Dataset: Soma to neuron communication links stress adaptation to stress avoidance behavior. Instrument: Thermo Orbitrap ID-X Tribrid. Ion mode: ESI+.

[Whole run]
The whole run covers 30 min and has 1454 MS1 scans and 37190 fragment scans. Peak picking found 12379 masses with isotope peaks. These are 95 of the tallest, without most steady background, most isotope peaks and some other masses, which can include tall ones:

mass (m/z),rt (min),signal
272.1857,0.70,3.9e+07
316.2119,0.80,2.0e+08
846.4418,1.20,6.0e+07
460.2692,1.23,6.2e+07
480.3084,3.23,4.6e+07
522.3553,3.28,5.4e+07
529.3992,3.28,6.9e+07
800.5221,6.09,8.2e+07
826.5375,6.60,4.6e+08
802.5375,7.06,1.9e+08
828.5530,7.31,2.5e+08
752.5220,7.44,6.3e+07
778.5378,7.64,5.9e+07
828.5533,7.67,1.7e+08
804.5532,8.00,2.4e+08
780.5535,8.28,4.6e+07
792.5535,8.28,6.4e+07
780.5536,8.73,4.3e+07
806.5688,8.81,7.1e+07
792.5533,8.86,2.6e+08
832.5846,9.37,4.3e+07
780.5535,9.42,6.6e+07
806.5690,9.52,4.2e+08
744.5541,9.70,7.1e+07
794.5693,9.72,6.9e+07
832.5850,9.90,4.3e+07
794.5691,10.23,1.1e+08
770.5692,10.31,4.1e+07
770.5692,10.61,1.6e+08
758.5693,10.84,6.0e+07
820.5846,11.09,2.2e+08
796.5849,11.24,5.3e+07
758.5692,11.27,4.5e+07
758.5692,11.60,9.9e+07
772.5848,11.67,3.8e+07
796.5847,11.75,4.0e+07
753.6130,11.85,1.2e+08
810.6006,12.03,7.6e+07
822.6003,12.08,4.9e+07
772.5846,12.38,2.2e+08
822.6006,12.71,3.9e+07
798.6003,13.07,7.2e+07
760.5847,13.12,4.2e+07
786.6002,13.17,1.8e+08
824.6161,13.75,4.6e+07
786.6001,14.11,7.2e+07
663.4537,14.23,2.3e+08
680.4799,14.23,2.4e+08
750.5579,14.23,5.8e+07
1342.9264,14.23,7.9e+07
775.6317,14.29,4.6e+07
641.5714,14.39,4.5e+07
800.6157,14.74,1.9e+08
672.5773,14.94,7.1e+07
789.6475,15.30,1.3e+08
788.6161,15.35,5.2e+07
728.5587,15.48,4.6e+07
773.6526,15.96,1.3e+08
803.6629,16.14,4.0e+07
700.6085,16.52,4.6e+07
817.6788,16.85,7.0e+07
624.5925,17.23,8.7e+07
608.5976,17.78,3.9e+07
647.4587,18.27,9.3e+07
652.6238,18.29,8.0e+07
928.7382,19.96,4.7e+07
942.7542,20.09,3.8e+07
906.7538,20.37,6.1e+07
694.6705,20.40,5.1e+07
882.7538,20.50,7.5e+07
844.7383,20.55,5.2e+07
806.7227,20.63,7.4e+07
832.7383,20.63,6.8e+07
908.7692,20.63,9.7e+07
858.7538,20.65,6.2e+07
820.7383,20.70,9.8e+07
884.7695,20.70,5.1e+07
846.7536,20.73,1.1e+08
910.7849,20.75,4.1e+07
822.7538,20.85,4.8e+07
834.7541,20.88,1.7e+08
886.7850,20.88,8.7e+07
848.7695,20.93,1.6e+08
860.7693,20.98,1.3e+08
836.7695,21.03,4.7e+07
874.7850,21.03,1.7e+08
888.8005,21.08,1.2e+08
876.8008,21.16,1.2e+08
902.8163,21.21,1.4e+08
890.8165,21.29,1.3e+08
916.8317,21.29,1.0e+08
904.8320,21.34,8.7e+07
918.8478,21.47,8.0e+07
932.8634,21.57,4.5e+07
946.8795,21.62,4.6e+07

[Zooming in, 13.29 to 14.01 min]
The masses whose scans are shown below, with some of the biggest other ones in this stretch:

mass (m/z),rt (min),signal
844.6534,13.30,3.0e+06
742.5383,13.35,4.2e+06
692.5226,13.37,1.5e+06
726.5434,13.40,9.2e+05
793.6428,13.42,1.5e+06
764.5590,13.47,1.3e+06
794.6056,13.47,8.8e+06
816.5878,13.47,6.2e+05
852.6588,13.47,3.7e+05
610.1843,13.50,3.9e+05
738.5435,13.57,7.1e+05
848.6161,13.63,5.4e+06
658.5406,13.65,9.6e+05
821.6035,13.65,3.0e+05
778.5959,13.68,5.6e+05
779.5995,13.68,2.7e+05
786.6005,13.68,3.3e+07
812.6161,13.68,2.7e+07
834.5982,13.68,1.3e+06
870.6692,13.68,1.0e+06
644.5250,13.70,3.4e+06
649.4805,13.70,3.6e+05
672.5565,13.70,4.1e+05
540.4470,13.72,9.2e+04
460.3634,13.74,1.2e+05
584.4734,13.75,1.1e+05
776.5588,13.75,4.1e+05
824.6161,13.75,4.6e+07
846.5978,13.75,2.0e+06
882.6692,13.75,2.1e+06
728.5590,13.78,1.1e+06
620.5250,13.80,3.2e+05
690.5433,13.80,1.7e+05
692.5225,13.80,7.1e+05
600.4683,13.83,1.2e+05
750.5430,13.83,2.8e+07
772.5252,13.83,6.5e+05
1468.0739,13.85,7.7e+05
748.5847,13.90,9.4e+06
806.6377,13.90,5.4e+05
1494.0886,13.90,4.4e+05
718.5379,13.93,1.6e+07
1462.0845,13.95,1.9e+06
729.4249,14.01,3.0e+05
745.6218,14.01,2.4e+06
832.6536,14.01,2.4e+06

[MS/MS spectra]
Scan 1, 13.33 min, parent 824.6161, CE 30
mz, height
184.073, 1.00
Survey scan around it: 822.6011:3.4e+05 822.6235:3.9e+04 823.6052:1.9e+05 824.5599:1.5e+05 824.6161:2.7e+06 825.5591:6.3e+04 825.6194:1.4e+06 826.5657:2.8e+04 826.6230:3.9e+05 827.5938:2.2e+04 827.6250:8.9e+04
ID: C47H87NO8P+; most likely C47H86NO8P as [M+H]+. No structure assigned.
Assigned peaks:
- 184.073 C5H15NO4P+

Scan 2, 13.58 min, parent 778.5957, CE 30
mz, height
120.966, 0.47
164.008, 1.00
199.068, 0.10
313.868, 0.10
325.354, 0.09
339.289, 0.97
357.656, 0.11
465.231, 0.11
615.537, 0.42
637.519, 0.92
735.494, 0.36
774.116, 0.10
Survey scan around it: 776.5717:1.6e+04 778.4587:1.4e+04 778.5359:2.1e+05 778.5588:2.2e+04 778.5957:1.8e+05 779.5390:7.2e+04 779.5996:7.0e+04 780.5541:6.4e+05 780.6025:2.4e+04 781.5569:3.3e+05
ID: Ion formula probably C42H85NO9P+. This scan alone may not settle the call. The spectrum may be mixed.

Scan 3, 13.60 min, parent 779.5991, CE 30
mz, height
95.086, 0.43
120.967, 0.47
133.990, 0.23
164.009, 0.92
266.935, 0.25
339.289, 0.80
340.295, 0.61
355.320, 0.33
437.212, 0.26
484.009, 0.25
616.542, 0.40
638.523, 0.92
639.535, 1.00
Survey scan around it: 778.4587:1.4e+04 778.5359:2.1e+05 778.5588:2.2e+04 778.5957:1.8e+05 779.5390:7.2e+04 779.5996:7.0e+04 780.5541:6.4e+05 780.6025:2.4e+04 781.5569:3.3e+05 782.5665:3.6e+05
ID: Ion formula probably C42H85NO9P+. What was isolated is the M+1 isotope of that ion. The spectrum may be mixed.

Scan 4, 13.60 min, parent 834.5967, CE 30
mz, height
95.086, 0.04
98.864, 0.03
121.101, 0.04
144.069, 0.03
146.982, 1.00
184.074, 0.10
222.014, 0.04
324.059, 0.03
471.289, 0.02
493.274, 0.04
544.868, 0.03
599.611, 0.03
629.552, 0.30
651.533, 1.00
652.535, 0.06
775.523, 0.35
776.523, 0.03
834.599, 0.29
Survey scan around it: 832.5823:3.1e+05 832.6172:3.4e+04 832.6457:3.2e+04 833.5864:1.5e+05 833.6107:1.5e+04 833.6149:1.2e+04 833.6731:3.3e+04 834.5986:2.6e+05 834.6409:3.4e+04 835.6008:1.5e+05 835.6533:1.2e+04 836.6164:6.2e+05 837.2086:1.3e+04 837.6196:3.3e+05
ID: Ion formula probably C46H86NNaO8P+.
Assigned peaks:
- 95.086 C7H11+
- 146.982 C2H5NaO4P+
- 629.552 C44H71NO+•
- 775.523 C43H77NaO8P+ (loss of C3H9N)
- 834.599 C46H86NNaO8P+ (precursor)

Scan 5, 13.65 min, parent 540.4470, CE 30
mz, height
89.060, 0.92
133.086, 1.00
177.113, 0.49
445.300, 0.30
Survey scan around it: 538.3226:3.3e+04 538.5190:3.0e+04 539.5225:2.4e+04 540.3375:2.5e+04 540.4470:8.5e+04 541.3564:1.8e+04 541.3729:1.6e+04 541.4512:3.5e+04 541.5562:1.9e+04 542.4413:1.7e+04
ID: Tentatively CCCCCCCCCCCCCCOCCOCCOCCOCCOCCOCCOCCO or a related isomer (C28H58O8, [M+NH4]+).
Ranked candidates for C28H58O8 [M+NH4]+:
- CCCCCCCCCCCCCCOCCOCCOCCOCCOCCOCCOCCO (0.35)
- none of these (0.65)

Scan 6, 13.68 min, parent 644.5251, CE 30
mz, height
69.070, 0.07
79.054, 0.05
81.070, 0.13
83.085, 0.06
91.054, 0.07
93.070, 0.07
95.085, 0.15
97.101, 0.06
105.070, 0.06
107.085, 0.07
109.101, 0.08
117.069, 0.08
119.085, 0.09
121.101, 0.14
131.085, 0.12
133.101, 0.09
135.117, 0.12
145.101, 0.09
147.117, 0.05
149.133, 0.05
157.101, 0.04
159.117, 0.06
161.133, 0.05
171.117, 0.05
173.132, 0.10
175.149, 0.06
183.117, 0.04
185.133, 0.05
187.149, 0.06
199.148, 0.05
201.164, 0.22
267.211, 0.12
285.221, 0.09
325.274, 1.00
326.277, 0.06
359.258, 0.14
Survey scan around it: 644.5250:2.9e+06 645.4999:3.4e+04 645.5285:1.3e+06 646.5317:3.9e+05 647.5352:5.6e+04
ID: diacylglycerol; DG 17:1_20:5; C40H66O5; [M+NH4]+. Double-bond positions are not determined.
Assigned peaks:
- 69.070 C5H9+
- 79.054 C6H7+
- 81.070 C6H9+
- 83.085 C6H11+
- 91.054 C7H7+
- 93.070 C7H9+
- 95.085 C7H11+
- 97.101 C7H13+
- 105.070 C8H9+
- 107.085 C8H11+
- 109.101 C8H13+
- 117.069 C9H9+
- 119.085 C9H11+
- 121.101 C9H13+
- 131.085 C10H11+
- 133.101 C10H13+
- 135.117 C10H15+
- 145.101 C11H13+
- 147.117 C11H15+
- 149.133 C11H17+
- 157.101 C12H13+
- 159.117 C12H15+
- 161.133 C12H17+
- 171.117 C13H15+
- 173.132 C13H17+
- 175.149 C13H19+
- 183.117 C14H15+
- 185.133 C14H17+
- 187.149 C14H19+
- 199.148 C15H19+
- 201.164 C15H21+
- 285.221 C20H29O+
- 325.274 C20H37O3+
- 359.258 C23H35O3+

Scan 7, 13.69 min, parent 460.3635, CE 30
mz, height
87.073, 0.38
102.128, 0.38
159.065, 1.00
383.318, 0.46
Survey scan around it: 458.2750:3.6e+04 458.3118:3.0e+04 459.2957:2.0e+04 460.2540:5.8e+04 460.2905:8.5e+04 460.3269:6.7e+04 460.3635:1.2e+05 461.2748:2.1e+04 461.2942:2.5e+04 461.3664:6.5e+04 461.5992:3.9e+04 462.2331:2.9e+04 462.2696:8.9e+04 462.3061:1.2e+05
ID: Ion formula probably C25H50NO6+. The spectrum may be mixed.
Assigned peaks:
- 159.065 C7H11O4+

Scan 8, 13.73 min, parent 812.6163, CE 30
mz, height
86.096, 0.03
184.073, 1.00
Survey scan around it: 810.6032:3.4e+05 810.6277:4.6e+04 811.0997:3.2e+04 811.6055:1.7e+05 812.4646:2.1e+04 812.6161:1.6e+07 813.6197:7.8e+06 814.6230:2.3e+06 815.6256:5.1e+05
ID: Lipid PC 38:3 (C46H86NO8P, [M+H]+); chains and positions are not fixed.
Assigned peaks:
- 184.073 C5H15NO4P+

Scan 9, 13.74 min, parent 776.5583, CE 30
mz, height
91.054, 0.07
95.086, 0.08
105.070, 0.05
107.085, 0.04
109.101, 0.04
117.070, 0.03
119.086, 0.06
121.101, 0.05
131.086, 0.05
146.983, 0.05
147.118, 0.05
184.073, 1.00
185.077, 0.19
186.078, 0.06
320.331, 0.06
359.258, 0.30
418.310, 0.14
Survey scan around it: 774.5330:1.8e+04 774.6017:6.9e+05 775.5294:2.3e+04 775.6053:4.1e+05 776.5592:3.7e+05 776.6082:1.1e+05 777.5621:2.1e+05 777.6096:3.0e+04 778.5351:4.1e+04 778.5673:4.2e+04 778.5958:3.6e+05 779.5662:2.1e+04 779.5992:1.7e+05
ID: Ion formula C45H79NO7P+; adduct and structure open.
Assigned peaks:
- 91.054 C7H7+
- 95.086 C7H11+
- 105.070 C8H9+
- 107.085 C8H11+
- 119.086 C9H11+
- 121.101 C9H13+
- 131.086 C10H11+
- 147.118 C11H15+
- 184.073 C5H15NO4P+
- 320.331 C22H42N+
- 359.258 C23H35O3+
- 418.310 C29H40NO+

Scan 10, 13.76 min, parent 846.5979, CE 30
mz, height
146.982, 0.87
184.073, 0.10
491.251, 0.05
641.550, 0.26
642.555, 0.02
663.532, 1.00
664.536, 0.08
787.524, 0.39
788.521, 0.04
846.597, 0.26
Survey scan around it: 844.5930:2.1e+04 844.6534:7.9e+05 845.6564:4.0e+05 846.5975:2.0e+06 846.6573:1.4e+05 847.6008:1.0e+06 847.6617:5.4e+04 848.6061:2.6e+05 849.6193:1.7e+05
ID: This mass peaks at the same time as that of scan 1, and the two masses fit one molecule, C47H86NO8P, as [M+H]+ there and [M+Na]+ here. That would make the ion C47H86NNaO8P+.
Assigned peaks:
- 146.982 C2H5NaO4P+
- 641.550 C42H73O4+
- 787.524 C44H77NaO8P+ (loss of C3H9N)
- 846.597 C47H86NNaO8P+ (precursor)

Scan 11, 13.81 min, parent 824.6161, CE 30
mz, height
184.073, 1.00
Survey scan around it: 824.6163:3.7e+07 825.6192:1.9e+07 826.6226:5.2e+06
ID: C47H87NO8P+; most likely C47H86NO8P as [M+H]+. No structure assigned.
Assigned peaks:
- 184.073 C5H15NO4P+

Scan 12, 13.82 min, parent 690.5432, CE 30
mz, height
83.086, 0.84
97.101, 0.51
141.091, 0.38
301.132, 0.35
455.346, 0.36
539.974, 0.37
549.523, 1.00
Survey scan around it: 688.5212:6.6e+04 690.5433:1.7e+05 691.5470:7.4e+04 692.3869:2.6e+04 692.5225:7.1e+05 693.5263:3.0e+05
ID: Ion formula C38H77NO7P+; adduct and structure open. Likely class: Glycerophospholipids.
Assigned peaks:
- 83.086 C6H11+
- 97.101 C7H13+
- 141.091 C8H13O2+
- 549.523 C36H69O3+

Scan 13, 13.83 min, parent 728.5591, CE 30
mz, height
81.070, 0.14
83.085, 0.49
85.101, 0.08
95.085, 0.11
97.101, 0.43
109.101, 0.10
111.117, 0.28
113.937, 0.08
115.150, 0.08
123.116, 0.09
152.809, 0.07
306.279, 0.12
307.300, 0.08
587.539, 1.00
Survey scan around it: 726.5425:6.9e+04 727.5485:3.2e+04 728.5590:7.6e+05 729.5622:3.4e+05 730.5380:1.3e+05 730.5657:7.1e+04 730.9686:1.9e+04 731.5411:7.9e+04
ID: C41H79NO7P+; most likely C41H78NO7P as [M+H]+. No structure assigned.
Assigned peaks:
- 81.070 C6H9+
- 83.085 C6H11+
- 85.101 C6H13+
- 95.085 C7H11+
- 97.101 C7H13+
- 109.101 C8H13+
- 111.117 C8H15+
- 123.116 C9H15+
- 306.279 C20H36NO+
- 587.539 C39H71O3+

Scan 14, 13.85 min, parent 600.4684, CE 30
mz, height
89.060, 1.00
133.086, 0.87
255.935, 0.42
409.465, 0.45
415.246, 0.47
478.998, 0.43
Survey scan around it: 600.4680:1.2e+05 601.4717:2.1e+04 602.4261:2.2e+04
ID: Ion formula C30H66NO10+; adduct and structure open. Likely class: Organooxygen compounds.
Assigned peaks:
- 89.060 C4H9O2+
- 133.086 C6H13O3+

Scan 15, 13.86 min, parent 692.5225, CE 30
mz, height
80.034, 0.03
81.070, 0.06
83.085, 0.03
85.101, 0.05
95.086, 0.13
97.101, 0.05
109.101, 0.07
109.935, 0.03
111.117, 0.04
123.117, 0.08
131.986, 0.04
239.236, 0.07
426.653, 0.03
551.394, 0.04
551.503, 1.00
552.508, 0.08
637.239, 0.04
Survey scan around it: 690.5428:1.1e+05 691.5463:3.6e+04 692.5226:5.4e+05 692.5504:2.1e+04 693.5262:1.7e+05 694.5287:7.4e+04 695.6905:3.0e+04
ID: PE 32:0, C37H74NO8P, [M+H]+; phosphatidylethanolamine by its class-specific fragments. Sum composition; the individual chains are not resolved.
Assigned peaks:
- 81.070 C6H9+
- 85.101 C6H13+
- 95.086 C7H11+
- 97.101 C7H13+
- 109.101 C8H13+
- 111.117 C8H15+
- 123.117 C9H15+
- 239.236 C16H31O+
- 551.503 C35H67O4+

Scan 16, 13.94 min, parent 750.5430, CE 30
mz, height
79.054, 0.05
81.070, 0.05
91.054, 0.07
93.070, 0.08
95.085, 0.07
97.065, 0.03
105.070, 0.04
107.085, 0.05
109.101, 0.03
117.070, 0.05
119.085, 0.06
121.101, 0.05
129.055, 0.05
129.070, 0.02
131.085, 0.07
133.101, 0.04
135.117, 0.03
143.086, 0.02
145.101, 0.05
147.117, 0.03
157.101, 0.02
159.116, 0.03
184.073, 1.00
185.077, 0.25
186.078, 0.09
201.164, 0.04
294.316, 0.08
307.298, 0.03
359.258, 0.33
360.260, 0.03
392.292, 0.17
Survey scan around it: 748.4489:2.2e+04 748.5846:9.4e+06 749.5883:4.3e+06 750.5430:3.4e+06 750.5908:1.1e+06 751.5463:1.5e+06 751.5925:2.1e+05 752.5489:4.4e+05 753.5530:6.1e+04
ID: Elutes with scan 13, and together they fit one molecule, C41H78NO7P, as [M+H]+ there and [M+Na]+ here. Going by this scan only: Ion formula probably C43H77NO7P+.
Assigned peaks:
- 79.054 C6H7+
- 81.070 C6H9+
- 91.054 C7H7+
- 93.070 C7H9+
- 95.085 C7H11+
- 105.070 C8H9+
- 107.085 C8H11+
- 117.070 C9H9+
- 119.085 C9H11+
- 121.101 C9H13+
- 129.055 C6H9O3+
- 131.085 C10H11+
- 133.101 C10H13+
- 145.101 C11H13+
- 184.073 C5H15NO4P+
- 201.164 C15H21+
- 294.316 C20H40N+
- 359.258 C23H35O3+
- 392.292 C20H43NO4P+

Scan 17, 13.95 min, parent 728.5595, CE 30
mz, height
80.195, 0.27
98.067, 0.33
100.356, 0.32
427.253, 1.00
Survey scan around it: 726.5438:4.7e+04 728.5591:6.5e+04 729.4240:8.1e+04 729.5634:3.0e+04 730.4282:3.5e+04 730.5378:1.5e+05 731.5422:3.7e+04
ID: Ion formula probably C41H79NO7P+. This scan alone may not settle the call.

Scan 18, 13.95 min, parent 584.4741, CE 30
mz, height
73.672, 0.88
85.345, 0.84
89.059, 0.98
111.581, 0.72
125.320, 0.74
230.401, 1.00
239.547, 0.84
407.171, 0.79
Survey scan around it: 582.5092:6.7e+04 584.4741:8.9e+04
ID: Ion formula probably C30H66NO9+. This scan alone may not settle the call. Some main peaks are unassigned, so the spectrum may be mixed.

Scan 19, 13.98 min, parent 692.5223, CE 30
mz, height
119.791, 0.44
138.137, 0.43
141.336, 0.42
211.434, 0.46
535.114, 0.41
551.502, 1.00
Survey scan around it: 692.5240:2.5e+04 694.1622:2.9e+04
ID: Ion formula C37H75NO8P+; adduct and structure open. Some main peaks are unassigned, so the spectrum may be mixed.

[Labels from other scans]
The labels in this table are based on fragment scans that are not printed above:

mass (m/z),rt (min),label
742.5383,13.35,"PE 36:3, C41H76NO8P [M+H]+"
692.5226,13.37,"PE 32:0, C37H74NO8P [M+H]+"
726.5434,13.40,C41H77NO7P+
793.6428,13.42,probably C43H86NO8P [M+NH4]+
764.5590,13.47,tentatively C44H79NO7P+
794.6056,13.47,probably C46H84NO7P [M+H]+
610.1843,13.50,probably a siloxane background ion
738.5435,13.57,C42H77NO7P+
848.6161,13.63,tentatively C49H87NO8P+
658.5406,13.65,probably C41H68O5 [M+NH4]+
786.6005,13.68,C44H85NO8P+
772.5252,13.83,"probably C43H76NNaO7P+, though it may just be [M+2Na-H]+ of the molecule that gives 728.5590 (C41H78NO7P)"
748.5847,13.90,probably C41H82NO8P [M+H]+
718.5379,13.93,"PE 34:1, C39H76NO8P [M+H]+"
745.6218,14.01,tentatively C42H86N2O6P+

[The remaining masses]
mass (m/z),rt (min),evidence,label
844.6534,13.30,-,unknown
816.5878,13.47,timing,probably [M+Na]+ of the molecule that gives 794.6056 (C46H84NO7P)
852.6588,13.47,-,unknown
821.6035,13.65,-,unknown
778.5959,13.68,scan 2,tentatively C42H85NO9P+ (the spectrum may be mixed)
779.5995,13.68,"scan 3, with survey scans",probably an isotope peak of 778.5959
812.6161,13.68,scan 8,"PC 38:3, C46H86NO8P [M+H]+"
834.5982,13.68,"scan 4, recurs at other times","tentatively C46H86NNaO8P+ (perhaps background, or a peak's tail)"
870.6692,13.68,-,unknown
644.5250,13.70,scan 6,"DG 17:1_20:5, C40H66O5 [M+NH4]+"
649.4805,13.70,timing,probably [M+Na]+ of the molecule that gives 644.5250 (DG 17:1_20:5)
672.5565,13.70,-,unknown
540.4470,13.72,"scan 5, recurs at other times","tentatively CCCCCCCCCCCCCCOCCOCCOCCOCCOCCOCCOCCO or an isomer, C28H58O8 [M+NH4]+, usually a lab contaminant (perhaps background, or a peak's tail)"
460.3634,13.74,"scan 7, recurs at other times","tentatively C25H50NO6+ (the spectrum may be mixed) (perhaps background, or a peak's tail)"
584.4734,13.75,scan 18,tentatively C30H66NO9+ (the spectrum may be mixed)
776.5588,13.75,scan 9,C45H79NO7P+
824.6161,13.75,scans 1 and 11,probably C47H86NO8P [M+H]+
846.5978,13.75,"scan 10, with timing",probably [M+Na]+ of the molecule that gives 824.6161 (C47H86NO8P)
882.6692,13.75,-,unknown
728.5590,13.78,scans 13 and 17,probably C41H78NO7P [M+H]+
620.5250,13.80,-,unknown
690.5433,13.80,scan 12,C38H77NO7P+
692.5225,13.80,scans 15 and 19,"PE 32:0, C37H74NO8P [M+H]+"
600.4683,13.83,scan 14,C30H66NO10+
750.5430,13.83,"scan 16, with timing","tentatively C43H77NO7P+, though it may just be [M+Na]+ of the molecule that gives 728.5590 (C41H78NO7P)"
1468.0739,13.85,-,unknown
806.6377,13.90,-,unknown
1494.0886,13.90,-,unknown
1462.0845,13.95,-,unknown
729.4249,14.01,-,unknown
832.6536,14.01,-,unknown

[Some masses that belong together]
- At 13.47 min, 2 masses probably come from one molecule, C46H84NO7P: 794.6056 [M+H]+ and 816.5878 [M+Na]+.
- At 13.70 min, 2 masses probably come from one molecule, DG 17:1_20:5 (C40H66O5): 644.5250 [M+NH4]+ and 649.4805 [M+Na]+.
- At 13.75 min, 2 masses probably come from one molecule, C47H86NO8P: 824.6161 [M+H]+ and 846.5978 [M+Na]+.